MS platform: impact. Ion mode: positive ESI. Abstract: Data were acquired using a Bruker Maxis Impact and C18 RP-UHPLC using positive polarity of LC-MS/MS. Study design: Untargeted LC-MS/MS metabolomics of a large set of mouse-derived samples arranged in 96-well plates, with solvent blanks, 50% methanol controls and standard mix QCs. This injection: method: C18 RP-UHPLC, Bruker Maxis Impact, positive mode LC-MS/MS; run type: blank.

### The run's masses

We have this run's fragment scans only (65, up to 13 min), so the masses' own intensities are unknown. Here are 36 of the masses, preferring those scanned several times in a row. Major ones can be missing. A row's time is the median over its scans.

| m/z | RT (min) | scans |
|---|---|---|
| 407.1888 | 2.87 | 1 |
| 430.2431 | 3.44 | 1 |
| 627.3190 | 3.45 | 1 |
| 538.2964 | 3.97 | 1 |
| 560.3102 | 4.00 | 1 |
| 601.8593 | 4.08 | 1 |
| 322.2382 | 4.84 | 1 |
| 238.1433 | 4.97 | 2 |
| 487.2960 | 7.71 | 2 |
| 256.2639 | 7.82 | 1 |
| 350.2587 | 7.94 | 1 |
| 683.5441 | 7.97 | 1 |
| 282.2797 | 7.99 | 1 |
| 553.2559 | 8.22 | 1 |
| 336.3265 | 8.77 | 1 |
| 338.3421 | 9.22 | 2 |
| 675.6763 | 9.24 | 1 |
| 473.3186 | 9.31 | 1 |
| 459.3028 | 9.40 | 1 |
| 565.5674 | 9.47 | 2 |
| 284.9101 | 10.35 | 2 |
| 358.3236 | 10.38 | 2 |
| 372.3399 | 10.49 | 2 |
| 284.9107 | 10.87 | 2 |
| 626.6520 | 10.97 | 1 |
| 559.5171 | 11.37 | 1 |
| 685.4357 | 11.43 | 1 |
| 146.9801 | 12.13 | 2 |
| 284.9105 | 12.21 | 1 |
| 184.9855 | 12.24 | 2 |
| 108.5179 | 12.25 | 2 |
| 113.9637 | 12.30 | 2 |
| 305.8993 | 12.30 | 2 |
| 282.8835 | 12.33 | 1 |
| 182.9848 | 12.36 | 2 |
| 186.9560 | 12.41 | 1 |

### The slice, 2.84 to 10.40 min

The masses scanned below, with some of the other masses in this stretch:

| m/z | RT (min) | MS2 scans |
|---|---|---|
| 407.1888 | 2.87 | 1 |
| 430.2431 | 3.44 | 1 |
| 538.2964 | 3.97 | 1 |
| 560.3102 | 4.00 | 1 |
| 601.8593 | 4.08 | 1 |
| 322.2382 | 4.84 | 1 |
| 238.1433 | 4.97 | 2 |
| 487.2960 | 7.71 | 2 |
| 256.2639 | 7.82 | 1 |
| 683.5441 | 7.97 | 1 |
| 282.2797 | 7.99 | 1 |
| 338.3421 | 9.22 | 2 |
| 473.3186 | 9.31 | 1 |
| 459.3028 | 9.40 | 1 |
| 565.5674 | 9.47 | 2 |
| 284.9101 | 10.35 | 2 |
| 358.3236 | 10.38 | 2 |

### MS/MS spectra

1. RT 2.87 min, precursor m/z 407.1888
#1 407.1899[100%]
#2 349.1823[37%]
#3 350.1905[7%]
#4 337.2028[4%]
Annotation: Ion formula probably C16H32NaO10+.

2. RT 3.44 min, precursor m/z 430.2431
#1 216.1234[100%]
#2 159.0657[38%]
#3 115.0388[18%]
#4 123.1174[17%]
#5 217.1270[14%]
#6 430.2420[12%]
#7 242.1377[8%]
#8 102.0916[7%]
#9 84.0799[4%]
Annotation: Likely COC(=O)CCC(=O)OCCN1C(C)(C)CC(OC(=O)CCC(=O)OC)CC1(C)C (C21H35NO8, [M+H]+). Likely class: Carboxylic acids and derivatives.
Structure candidates for C21H35NO8 [M+H]+, most likely first: COC(=O)CCC(=O)OCCN1C(C)(C)CC(OC(=O)CCC(=O)OC)CC1(C)C 78%; something else 22%
Peak formulas, by exact mass: 84.0799 C5H10N+ tetrahydropyridinium (piperidine type); 102.0916 C5H12NO+; 115.0388 C5H7O3+ from *C(=O)CCC(=O)OC; 123.1174 C9H15+; 159.0657 C7H11O4+ from *CCOC(=O)CCC(=O)OC; 216.1234 C10H18NO4+; 242.1377 C12H20NO4+; 430.2420 C21H36NO8+ precursor

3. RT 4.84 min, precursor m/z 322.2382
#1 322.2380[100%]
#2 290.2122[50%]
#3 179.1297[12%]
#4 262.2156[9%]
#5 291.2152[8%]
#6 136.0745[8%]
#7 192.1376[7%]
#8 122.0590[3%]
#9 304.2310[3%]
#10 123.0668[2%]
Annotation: [M+H]+ of C19H31NO3; a weak lead is methyl 12-(5-hydroxy-6-methyl-2-pyridinyl)dodecanoate, COC(=O)CCCCCCCCCCCc1ccc(O)c(C)n1 or something close to it.
Structure candidates for C19H31NO3 [M+H]+, most likely first: methyl 12-(5-hydroxy-6-methyl-2-pyridinyl)dodecanoate, COC(=O)CCCCCCCCCCCc1ccc(O)c(C)n1 27%; something else 73%
Peak formulas, by exact mass: 122.0590 C7H8NO+; 136.0745 C8H10NO+; 179.1297 C11H17NO+•; 192.1376 C12H18NO+; 262.2156 C17H28NO+; 290.2122 C18H28NO2+; 322.2380 C19H32NO3+ precursor

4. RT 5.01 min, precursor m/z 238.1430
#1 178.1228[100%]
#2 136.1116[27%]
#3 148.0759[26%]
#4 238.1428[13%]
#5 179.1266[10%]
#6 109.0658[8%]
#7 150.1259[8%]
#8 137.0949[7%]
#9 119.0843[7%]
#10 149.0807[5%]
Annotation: Likely formula C13H19NO3 ([M+H]+, ion C13H20NO3+).
Peak formulas, by exact mass: 109.0658 C7H9O+; 119.0843 C9H11+; 136.1116 C9H14N+; 137.0949 C9H13O+; 148.0759 C9H10NO+; 178.1228 C11H16NO+; 238.1428 C13H20NO3+ precursor

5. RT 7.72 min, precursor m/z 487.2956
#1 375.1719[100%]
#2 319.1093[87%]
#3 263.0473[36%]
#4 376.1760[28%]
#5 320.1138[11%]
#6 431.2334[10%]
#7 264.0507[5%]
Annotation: [M+H]+ of C29H43O4P; best candidate, uncertain: CC(C)(C)c1cc2c(c(C(C)(C)C)c1)OP(=O)(O)Oc1c(cc(C(C)(C)C)cc1C(C)(C)C)C2. Likely class: Organic phosphoric acids and derivatives.
Structure candidates for C29H43O4P [M+H]+, most likely first: CC(C)(C)c1cc2c(c(C(C)(C)C)c1)OP(=O)(O)Oc1c(cc(C(C)(C)C)cc1C(C)(C)C)C2 53%; CC(C)(C)c1ccc2c(C(C)(C)C)c1Cc1c(C(C)(C)C)ccc(c1C(C)(C)C)OP(=O)(O)O2 4%; COP1(=O)Oc2c(cc(C(C)(C)C)cc2C(C)(C)C)-c2cc(C(C)(C)C)cc(C(C)(C)C)c2O1 4%; CC(C)(C)c1cc2c(c(C(C)(C)C)c1)Cc1c(cc(C(C)(C)C)cc1C(C)(C)C)OP(=O)(O)O2 4%; something else 35%
Peak formulas, by exact mass: 319.1093 C17H20O4P+; 375.1719 C21H28O4P+; 431.2334 C25H36O4P+

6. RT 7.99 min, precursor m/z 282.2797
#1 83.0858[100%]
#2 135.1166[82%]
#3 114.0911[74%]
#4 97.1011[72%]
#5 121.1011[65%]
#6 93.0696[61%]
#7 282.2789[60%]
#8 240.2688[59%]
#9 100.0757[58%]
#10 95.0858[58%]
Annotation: Tentatively the lipid FA 18:1 amide (C18H35NO, [M+H]+).
Peak formulas, by exact mass: 83.0858 C6H11+; 93.0696 C7H9+; 95.0858 C7H11+; 97.1011 C7H13+; 100.0757 C5H10NO+; 114.0911 C6H12NO+; 121.1011 C9H13+; 135.1166 C10H15+; 240.2688 C16H34N+; 282.2789 C18H36NO+ precursor

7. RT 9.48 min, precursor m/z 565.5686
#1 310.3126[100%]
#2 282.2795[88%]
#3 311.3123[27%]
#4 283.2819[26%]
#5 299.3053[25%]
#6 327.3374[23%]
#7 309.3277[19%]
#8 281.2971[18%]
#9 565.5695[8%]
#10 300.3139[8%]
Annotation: Ion formula probably C36H73N2O2+. The call may need more than this one scan.

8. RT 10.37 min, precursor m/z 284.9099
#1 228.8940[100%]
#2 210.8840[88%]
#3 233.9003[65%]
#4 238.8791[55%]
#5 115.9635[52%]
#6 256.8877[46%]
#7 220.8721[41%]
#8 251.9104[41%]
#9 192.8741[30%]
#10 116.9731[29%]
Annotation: Reads as inorganic or metal-containing ion.

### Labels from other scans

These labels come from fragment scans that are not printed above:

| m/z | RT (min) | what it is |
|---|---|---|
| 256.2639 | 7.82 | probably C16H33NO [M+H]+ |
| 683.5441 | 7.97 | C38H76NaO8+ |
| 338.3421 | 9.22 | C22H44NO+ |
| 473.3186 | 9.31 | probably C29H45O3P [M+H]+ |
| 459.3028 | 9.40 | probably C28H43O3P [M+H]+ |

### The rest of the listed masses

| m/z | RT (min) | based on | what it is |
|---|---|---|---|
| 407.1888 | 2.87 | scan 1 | tentatively C16H32NaO10+ |
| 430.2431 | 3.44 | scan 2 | likely COC(=O)CCC(=O)OCCN1C(C)(C)CC(OC(=O)CCC(=O)OC)CC1(C)C, C21H35NO8 [M+H]+, usually a lab contaminant |
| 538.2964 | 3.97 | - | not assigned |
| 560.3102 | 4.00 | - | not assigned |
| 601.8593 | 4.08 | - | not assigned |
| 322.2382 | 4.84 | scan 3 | tentatively methyl 12-(5-hydroxy-6-methyl-2-pyridinyl)dodecanoate or an isomer, C19H31NO3 [M+H]+ |
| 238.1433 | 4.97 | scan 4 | probably C13H19NO3 [M+H]+ |
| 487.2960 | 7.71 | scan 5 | tentatively CC(C)(C)c1cc2c(c(C(C)(C)C)c1)OP(=O)(O)Oc1c(cc(C(C)(C)C)cc1C(C)(C)C)C2, C29H43O4P [M+H]+, usually a lab contaminant |
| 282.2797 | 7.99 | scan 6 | tentatively FA 18:1 amide, C18H35NO [M+H]+, usually a lab contaminant |
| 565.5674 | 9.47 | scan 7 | tentatively C36H73N2O2+ |
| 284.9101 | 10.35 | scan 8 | probably an inorganic or metal-containing ion |
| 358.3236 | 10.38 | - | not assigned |